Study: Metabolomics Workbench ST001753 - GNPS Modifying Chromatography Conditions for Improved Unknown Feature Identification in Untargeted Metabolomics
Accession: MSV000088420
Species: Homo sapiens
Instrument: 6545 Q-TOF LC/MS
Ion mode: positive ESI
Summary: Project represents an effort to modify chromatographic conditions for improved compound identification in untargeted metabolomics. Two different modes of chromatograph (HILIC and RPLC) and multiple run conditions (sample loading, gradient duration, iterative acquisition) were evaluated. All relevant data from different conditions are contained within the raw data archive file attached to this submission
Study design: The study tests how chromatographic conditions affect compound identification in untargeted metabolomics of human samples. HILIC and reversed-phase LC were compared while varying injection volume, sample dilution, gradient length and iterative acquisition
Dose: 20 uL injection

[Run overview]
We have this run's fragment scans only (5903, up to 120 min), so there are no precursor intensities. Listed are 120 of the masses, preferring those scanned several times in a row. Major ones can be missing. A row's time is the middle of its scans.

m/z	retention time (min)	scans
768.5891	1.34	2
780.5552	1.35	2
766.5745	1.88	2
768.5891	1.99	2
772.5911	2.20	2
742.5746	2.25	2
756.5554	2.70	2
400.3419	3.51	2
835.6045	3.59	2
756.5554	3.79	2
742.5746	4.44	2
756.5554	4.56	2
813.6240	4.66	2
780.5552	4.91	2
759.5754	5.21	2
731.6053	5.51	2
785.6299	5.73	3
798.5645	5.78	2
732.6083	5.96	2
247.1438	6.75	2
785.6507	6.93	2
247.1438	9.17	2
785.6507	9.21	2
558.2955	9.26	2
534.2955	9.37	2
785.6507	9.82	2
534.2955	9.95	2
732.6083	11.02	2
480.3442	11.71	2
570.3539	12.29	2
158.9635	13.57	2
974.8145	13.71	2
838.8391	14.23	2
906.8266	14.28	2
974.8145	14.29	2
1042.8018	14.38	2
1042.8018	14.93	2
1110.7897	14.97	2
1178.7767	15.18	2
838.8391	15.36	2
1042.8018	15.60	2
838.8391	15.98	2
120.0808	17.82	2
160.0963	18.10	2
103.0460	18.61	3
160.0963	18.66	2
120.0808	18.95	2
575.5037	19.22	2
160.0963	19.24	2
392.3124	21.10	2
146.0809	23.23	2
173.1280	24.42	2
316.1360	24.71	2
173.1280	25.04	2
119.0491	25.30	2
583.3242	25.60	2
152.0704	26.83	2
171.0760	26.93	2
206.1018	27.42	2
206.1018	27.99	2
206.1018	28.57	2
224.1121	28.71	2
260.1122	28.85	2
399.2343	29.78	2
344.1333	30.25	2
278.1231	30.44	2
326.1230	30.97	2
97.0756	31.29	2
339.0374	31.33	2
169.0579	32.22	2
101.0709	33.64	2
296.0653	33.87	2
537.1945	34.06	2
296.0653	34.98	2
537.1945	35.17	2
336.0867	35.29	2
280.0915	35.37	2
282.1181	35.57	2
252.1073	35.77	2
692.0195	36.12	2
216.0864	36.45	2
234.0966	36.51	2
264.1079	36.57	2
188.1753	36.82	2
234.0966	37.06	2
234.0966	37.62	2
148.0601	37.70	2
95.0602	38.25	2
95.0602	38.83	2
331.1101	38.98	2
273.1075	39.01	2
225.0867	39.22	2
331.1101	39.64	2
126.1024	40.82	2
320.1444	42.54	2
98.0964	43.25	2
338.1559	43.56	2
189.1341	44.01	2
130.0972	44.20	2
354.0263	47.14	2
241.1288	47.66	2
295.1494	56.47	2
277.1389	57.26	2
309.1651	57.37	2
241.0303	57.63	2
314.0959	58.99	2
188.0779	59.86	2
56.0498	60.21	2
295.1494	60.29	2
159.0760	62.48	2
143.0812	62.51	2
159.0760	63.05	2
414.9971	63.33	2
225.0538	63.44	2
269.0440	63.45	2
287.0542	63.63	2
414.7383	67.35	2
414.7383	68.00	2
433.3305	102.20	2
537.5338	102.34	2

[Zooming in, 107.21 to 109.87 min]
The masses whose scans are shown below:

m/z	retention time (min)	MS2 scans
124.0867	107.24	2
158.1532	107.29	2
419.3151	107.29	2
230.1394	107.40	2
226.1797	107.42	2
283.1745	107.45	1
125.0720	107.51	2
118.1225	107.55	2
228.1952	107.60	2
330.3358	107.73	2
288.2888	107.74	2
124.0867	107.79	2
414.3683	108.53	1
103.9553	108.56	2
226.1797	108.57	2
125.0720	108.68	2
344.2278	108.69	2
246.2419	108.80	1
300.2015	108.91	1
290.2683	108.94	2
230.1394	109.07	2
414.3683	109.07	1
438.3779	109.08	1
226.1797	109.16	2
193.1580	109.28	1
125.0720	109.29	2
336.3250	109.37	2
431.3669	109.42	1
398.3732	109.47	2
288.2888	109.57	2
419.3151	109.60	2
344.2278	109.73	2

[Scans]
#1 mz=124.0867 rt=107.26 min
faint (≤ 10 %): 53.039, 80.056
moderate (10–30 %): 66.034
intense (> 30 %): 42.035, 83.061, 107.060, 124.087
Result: Composition C6H10N3+; not identified further.
Peak assignments:
124.087: precursor
107.060: C6H7N2+
83.061: C4H7N2+
66.034: C4H4N+
53.039: C4H5+
42.035: C2H4N+

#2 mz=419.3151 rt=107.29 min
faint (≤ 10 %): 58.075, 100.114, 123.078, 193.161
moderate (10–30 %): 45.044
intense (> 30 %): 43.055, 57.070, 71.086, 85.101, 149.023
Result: [M+H]+ of Bis(3,5,5-trimethylhexyl) phthalate (C26H42O4); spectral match. CC(CCOC(=O)c1ccccc1C(=O)OCCC(C)CC(C)(C)C)CC(C)(C)C Regioisomers cannot be ruled out by MS2.
Peak assignments:
149.023: C8H5O3+
85.101: C6H13+
71.086: C5H11+
57.070: C4H9+
43.055: C3H7+

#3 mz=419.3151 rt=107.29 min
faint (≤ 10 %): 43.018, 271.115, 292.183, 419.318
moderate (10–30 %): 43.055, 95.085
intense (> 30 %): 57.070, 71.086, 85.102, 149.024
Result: [M+H]+, C26H42O4, CC(CCOC(=O)c1ccccc1C(=O)OCCC(C)CC(C)(C)C)CC(C)(C)C, Bis(3,5,5-trimethylhexyl) phthalate [level 2] Ambiguous: Diisononyl phthalate (CC(C)CCCCCCOC(=O)c1ccccc1C(=O)OCCCCCCC(C)C) fits too.
Peak assignments:
419.318: precursor
149.024: C8H5O3+
85.102: C6H13+
71.086: C5H11+
57.070: C4H9+
43.055: C3H7+

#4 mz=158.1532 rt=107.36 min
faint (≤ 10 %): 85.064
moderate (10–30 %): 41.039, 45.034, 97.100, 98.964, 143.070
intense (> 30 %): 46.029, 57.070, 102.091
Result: C9H20NO+; most likely C9H19NO as [M+H]+. No structure assigned.
Peak assignments:
102.091: C5H12NO+
97.100: C7H13+
85.064: C5H9O+
57.070: C4H9+
46.029: CH4NO+
45.034: C2H5O+
41.039: C3H5+

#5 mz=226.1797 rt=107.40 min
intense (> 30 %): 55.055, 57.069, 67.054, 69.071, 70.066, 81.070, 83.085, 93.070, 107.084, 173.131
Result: Composition C13H24NO2+; not identified further.
Peak assignments:
93.070: C7H9+
83.085: C6H11+
81.070: C6H9+
70.066: C4H8N+
69.071: C5H9+
67.054: C5H7+
57.069: C4H9+
55.055: C4H7+

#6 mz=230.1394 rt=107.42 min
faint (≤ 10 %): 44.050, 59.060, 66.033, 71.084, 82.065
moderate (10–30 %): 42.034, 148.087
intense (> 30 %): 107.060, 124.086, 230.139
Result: Composition C12H16N5+; not identified further.
Peak assignments:
230.139: precursor
148.087: C8H10N3+
124.086: C6H10N3+
107.060: C6H7N2+
82.065: C5H8N+
66.033: C4H4N+
59.060: C2H7N2+
44.050: C2H6N+
42.034: C2H4N+

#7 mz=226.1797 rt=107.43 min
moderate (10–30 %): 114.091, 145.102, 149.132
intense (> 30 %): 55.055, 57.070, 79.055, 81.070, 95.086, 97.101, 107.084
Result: Composition C13H24NO2+; not identified further.
Peak assignments:
149.132: C11H17+
145.102: C11H13+
114.091: C6H12NO+
97.101: C7H13+
95.086: C7H11+
81.070: C6H9+
79.055: C6H7+
57.070: C4H9+
55.055: C4H7+

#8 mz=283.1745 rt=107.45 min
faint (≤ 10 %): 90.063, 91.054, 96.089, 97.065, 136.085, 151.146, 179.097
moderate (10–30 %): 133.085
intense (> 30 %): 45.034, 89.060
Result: Hexaethylene glycol, OCCOCCOCCOCCOCCOCCO or a close isomer (C12H26O7, [M+H]+).
Chance of each structure for C12H26O7 [M+H]+:
Hexaethylene glycol, OCCOCCOCCOCCOCCOCCO, p=0.47
other, p=0.53
Peak assignments:
133.085: C6H13O3+
97.065: C6H9O+
91.054: C7H7+
89.060: C4H9O2+
45.034: C2H5O+

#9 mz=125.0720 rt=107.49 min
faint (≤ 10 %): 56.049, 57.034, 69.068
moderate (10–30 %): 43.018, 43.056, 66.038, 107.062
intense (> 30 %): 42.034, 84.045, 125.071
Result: Composition C6H9N2O+; not identified further.
Peak assignments:
125.071: precursor
84.045: C4H6NO+
57.034: C3H5O+
56.049: C3H6N+
43.018: C2H3O+
42.034: C2H4N+

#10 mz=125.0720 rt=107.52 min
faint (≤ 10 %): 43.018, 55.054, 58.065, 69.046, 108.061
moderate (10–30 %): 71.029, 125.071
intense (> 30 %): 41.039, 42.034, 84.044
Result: Composition C6H9N2O+; not identified further.
Peak assignments:
125.071: precursor
84.044: C4H6NO+
69.046: C3H5N2+
58.065: C3H8N+
55.054: C4H7+
43.018: C2H3O+
42.034: C2H4N+
41.039: C3H5+

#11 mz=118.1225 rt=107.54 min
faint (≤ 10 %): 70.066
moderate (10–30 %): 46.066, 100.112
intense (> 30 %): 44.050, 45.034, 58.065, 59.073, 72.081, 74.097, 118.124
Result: [M+H]+ of N,N-Diethylethanolamine (C6H15NO); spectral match. CCN(CC)CCO.
Peak assignments:
118.124: precursor
100.112: C6H14N+
74.097: C4H12N+
72.081: C4H10N+
70.066: C4H8N+
58.065: C3H8N+
46.066: C2H8N+
45.034: C2H5O+
44.050: C2H6N+

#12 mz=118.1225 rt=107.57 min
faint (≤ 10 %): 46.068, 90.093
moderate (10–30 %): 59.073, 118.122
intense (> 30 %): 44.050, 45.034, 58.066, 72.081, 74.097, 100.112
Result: [M+H]+ of N,N-Diethylethanolamine (C6H15NO); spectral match. CCN(CC)CCO.
Peak assignments:
118.122: precursor
100.112: C6H14N+
74.097: C4H12N+
72.081: C4H10N+
58.066: C3H8N+
45.034: C2H5O+
44.050: C2H6N+

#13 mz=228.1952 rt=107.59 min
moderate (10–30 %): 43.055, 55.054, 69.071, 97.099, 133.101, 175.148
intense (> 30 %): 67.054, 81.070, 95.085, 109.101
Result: Composition C13H26NO2+; not identified further.
Peak assignments:
175.148: C13H19+
133.101: C10H13+
109.101: C8H13+
95.085: C7H11+
81.070: C6H9+
69.071: C5H9+
67.054: C5H7+
55.054: C4H7+
43.055: C3H7+

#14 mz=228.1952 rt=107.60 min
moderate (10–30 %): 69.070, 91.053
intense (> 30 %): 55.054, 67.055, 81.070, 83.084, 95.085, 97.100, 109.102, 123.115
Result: Composition C13H26NO2+; not identified further.
Peak assignments:
109.102: C8H13+
95.085: C7H11+
91.053: C7H7+
81.070: C6H9+
69.070: C5H9+
67.055: C5H7+
55.054: C4H7+

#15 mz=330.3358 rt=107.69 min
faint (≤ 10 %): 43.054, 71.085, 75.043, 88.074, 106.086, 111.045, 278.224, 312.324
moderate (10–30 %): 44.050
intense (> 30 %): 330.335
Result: Composition C20H44NO2+; not identified further.
Peak assignments:
330.335: precursor
312.324: C20H42NO+
106.086: C4H12NO2+
71.085: C5H11+
44.050: C2H6N+
43.054: C3H7+

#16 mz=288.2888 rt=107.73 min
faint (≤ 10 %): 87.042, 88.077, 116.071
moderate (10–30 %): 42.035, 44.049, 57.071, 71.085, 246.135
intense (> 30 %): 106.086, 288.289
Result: Composition C17H38NO2+; not identified further.
Peak assignments:
288.289: precursor
106.086: C4H12NO2+
88.077: C4H10NO+
71.085: C5H11+
57.071: C4H9+
44.049: C2H6N+
42.035: C2H4N+

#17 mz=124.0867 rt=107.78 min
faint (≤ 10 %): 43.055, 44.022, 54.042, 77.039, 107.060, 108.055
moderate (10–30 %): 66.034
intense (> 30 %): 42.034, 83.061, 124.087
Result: Composition C6H10N3+; not identified further.
Peak assignments:
124.087: precursor
108.055: C5H6N3+
107.060: C6H7N2+
83.061: C4H7N2+
66.034: C4H4N+
43.055: C3H7+
42.034: C2H4N+

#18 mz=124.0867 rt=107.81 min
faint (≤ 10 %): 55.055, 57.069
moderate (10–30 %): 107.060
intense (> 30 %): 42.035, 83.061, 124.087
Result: Composition C6H10N3+; not identified further.
Peak assignments:
124.087: precursor
107.060: C6H7N2+
83.061: C4H7N2+
55.055: C4H7+
42.035: C2H4N+

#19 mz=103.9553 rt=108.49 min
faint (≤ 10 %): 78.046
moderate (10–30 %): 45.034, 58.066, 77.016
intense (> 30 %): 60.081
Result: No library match. Formula: undetermined.

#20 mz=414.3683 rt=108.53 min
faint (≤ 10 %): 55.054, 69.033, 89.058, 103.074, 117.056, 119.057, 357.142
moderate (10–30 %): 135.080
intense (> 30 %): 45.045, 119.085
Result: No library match. Formula candidates: C23H48N3O3+, score 0.58. If right, neutral C23H47N3O3, [M+H]+. If C23H48N3O3+: assigned ions: 135.080 C9H11O+, 119.085 C9H11+, 69.033 C4H5O+.

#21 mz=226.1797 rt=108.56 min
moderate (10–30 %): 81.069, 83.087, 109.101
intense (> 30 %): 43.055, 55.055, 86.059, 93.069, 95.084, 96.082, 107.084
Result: Ion formula probably C13H24NO2+.
Peak assignments:
109.101: C8H13+
95.084: C7H11+
93.069: C7H9+
86.059: C4H8NO+
81.069: C6H9+
55.055: C4H7+
43.055: C3H7+

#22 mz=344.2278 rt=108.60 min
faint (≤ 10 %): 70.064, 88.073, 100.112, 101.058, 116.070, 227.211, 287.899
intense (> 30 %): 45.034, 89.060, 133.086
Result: [M+NH4]+ of C14H30O8; probably heptaethylene glycol, OCCOCCOCCOCCOCCOCCOCCO or a near isomer.
Chance of each structure for C14H30O8 [M+NH4]+:
heptaethylene glycol, OCCOCCOCCOCCOCCOCCOCCO, p=0.49
other, p=0.51
Peak assignments:
133.086: C6H13O3+
89.060: C4H9O2+
45.034: C2H5O+

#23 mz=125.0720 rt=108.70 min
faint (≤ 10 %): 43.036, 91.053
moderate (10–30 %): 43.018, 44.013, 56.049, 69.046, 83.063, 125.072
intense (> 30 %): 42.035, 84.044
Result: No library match. Formula: undetermined. Neutral losses: C2H2O to 83.063. By mass alone: 84.044 C4H6NO+, 69.046 C3H5N2+, 56.049 C3H6N+, 43.018 C2H3O+, 42.035 C2H4N+. Possible markers: 84.044 (glutamate or glutamine fragment).

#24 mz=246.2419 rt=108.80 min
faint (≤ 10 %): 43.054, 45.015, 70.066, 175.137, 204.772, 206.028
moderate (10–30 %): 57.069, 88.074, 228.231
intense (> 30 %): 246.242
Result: Composition C14H32NO2+; not identified further. This scan alone may not settle the call.
Peak assignments:
246.242: precursor
228.231: C14H30NO+
57.069: C4H9+
43.054: C3H7+

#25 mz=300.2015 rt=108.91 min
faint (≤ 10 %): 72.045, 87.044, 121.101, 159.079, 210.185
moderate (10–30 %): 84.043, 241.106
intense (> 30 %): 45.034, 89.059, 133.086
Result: [M+NH4]+ of C12H26O7, probably Hexaethylene glycol, OCCOCCOCCOCCOCCOCCO.
Chance of each structure for C12H26O7 [M+NH4]+:
Hexaethylene glycol, OCCOCCOCCOCCOCCOCCO, p=0.87
other, p=0.13
Peak assignments:
159.079: C11H11O+
133.086: C6H13O3+
121.101: C9H13+
89.059: C4H9O2+
87.044: C4H7O2+
45.034: C2H5O+

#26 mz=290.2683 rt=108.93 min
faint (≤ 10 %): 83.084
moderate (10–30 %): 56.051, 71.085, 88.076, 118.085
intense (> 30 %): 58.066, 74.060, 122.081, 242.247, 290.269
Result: Tentatively N,N-bis(2-hydroxyethyl)dodecan-1-amine oxide, CCCCCCCCCCCC[N+]([O-])(CCO)CCO or a related isomer (C16H35NO3, [M+H]+).
Chance of each structure for C16H35NO3 [M+H]+:
N,N-bis(2-hydroxyethyl)dodecan-1-amine oxide, CCCCCCCCCCCC[N+]([O-])(CCO)CCO, p=0.30
other, p=0.70
Peak assignments:
290.269: precursor
242.247: C15H32NO+
122.081: C4H12NO3+
118.085: C5H12NO2+
88.076: C4H10NO+
74.060: C3H8NO+
71.085: C5H11+
58.066: C3H8N+

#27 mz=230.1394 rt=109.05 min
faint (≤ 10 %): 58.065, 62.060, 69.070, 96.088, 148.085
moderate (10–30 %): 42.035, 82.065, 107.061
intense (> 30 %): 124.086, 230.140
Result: Composition C12H16N5+; not identified further. This scan alone may not settle the call.
Peak assignments:
230.140: precursor
124.086: C6H10N3+
107.061: C6H7N2+
82.065: C5H8N+
69.070: C5H9+
58.065: C3H8N+

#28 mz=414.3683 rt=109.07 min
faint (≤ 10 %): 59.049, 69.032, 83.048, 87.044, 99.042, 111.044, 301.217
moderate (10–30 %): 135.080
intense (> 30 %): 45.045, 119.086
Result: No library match. Formula candidates: C23H48N3O3+, score 0.34. By mass alone: 119.086 C9H11+, 87.044 C4H7O2+.

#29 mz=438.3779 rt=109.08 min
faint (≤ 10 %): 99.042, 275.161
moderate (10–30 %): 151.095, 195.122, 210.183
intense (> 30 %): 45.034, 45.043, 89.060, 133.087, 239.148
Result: Tentatively 2-[2-[2-[2-(2-tridecoxyethoxy)ethoxy]ethoxy]ethoxy]ethanol, CCCCCCCCCCCCCOCCOCCOCCOCCOCCO or a related isomer (C23H48O6, [M+NH4]+).
Chance of each structure for C23H48O6 [M+NH4]+:
2-[2-[2-[2-(2-tridecoxyethoxy)ethoxy]ethoxy]ethoxy]ethanol, CCCCCCCCCCCCCOCCOCCOCCOCCOCCO, p=0.18
CCCCCCCCCCCC(C)OCCOCCOCCOCCOCCO (in silico), p=0.05
other, p=0.77
Peak assignments:
239.148: C10H23O6+
195.122: C8H19O5+
45.034: C2H5O+

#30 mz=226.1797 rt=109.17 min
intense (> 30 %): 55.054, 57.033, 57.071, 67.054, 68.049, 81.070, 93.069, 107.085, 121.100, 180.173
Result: Ion formula probably C13H24NO2+.
Peak assignments:
107.085: C8H11+
81.070: C6H9+
68.049: C4H6N+
67.054: C5H7+
57.071: C4H9+
57.033: C3H5O+
55.054: C4H7+

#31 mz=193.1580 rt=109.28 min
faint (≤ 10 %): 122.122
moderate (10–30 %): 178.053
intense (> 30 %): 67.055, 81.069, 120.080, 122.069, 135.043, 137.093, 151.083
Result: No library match. Formula: undetermined. By mass alone: 81.069 C6H9+, 67.055 C5H7+.

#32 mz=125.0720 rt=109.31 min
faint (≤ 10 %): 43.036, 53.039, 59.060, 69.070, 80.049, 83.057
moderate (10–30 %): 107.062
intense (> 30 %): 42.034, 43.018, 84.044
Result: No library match. Formula: undetermined. Neutral losses: H2O to 107.062. By mass alone: 84.044 C4H6NO+, 80.049 C5H6N+, 69.070 C5H9+, 59.060 C2H7N2+, 53.039 C4H5+, 43.018 C2H3O+, 42.034 C2H4N+. Possible markers: 84.044 (glutamate or glutamine fragment).

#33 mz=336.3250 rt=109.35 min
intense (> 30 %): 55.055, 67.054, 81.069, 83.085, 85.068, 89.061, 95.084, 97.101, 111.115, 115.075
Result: Ion formula probably C22H42NO+.

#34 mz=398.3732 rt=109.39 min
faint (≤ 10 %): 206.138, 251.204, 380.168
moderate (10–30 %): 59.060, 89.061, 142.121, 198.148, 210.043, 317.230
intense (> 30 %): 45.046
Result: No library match. Formula candidates: C23H48N3O2+, score 0.10. By mass alone: 59.060 C2H7N2+.

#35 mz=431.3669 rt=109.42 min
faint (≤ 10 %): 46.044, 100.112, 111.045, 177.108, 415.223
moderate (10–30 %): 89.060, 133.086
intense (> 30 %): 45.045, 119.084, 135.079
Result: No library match. Formula: undetermined. By mass alone: 100.112 C6H14N+, 89.060 C4H9O2+. Possible markers: 89.060 (polyethylene glycol unit).

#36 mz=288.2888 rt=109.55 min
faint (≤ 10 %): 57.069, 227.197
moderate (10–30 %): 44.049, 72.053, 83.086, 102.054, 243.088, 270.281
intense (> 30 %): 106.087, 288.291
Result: Composition C17H38NO2+; not identified further.
Chance of each structure for C17H34O2 [M+NH4]+:
Methyl hexadecanoate, CCCCCCCCCCCCCCCC(=O)OC, p=0.29
FA 17:0, CCCCCCCCCCCCCCCCC(=O)O, p=0.05
other, p=0.66
Peak assignments:
288.291: precursor
106.087: C4H12NO2+
83.086: C6H11+
57.069: C4H9+
44.049: C2H6N+

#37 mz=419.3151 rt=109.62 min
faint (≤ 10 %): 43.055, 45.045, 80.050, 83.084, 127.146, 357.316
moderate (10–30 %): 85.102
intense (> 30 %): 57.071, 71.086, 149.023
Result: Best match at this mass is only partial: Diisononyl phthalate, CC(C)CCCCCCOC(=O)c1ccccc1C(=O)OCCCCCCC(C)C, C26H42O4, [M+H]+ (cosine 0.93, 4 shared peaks). Formula candidates: C26H43O4+, score 0.87. If C26H43O4+: assigned ions: 357.316 C25H41O+, 149.023 C8H5O3+, 85.102 C6H13+, 83.084 C6H11+, 71.086 C5H11+, 57.071 C4H9+, 43.055 C3H7+.

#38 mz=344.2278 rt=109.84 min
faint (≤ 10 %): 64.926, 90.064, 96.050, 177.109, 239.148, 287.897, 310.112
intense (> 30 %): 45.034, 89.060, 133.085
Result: Best structure, with high confidence: heptaethylene glycol, OCCOCCOCCOCCOCCOCCOCCO (C14H30O8, [M+NH4]+).
Chance of each structure for C14H30O8 [M+NH4]+:
heptaethylene glycol, OCCOCCOCCOCCOCCOCCOCCO, p=0.93
other, p=0.07
Peak assignments:
239.148: C10H23O6+
133.085: C6H13O3+
89.060: C4H9O2+
45.034: C2H5O+

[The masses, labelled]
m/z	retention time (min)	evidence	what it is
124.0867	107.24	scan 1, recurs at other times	C6H10N3+ (perhaps background, or a peak's tail)
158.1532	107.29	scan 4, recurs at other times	probably C9H19NO [M+H]+ (perhaps background, or a peak's tail)
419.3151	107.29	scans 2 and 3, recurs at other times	putatively Bis(3,5,5-trimethylhexyl) phthalate or an isomer, C26H42O4 [M+H]+, usually a lab contaminant (perhaps background, or a peak's tail)
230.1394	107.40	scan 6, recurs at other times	C12H16N5+ (perhaps background, or a peak's tail)
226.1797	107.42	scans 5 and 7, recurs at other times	C13H24NO2+ (perhaps background, or a peak's tail)
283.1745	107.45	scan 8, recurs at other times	Hexaethylene glycol or an isomer, C12H26O7 [M+H]+, usually a lab contaminant (perhaps background, or a peak's tail)
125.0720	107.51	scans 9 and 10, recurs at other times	C6H9N2O+ (perhaps background, or a peak's tail)
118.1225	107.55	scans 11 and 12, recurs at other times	putatively N,N-Diethylethanolamine, C6H15NO [M+H]+, usually a lab contaminant (perhaps background, or a peak's tail)
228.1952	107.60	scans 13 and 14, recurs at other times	C13H26NO2+ (perhaps background, or a peak's tail)
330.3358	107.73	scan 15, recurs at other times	C20H44NO2+ (perhaps background, or a peak's tail)
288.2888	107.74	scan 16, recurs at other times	C17H38NO2+ (perhaps background, or a peak's tail)
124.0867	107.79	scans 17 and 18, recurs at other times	C6H10N3+ (perhaps background, or a peak's tail)
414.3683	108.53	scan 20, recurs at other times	not assigned (perhaps background, or a peak's tail)
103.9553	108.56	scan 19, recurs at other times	not assigned (perhaps background, or a peak's tail)
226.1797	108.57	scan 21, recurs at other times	tentatively C13H24NO2+ (perhaps background, or a peak's tail)
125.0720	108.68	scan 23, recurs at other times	not assigned (perhaps background, or a peak's tail)
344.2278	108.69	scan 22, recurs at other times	likely heptaethylene glycol or an isomer, C14H30O8 [M+NH4]+, usually a lab contaminant (perhaps background, or a peak's tail)
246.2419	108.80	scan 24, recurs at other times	probably C14H32NO2+ (perhaps background, or a peak's tail)
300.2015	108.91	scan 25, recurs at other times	likely Hexaethylene glycol, C12H26O7 [M+NH4]+, usually a lab contaminant (perhaps background, or a peak's tail)
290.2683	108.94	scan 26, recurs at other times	tentatively N,N-bis(2-hydroxyethyl)dodecan-1-amine oxide or an isomer, C16H35NO3 [M+H]+, usually a lab contaminant (perhaps background, or a peak's tail)
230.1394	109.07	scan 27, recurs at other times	probably C12H16N5+ (perhaps background, or a peak's tail)
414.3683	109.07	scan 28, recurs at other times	not assigned (perhaps background, or a peak's tail)
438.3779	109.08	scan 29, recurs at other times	tentatively 2-[2-[2-[2-(2-tridecoxyethoxy)ethoxy]ethoxy]ethoxy]ethanol or an isomer, C23H48O6 [M+NH4]+, usually a lab contaminant (perhaps background, or a peak's tail)
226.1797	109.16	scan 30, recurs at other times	tentatively C13H24NO2+ (perhaps background, or a peak's tail)
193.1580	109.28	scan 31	not assigned
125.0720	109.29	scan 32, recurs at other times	not assigned (perhaps background, or a peak's tail)
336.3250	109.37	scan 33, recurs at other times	tentatively C22H42NO+ (perhaps background, or a peak's tail)
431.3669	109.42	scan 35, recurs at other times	not assigned (perhaps background, or a peak's tail)
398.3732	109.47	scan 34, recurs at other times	not assigned (perhaps background, or a peak's tail)
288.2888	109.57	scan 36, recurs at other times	C17H38NO2+ (perhaps background, or a peak's tail)
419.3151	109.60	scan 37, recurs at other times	not assigned (perhaps background, or a peak's tail)
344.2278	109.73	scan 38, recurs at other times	heptaethylene glycol, C14H30O8 [M+NH4]+, usually a lab contaminant (perhaps background, or a peak's tail)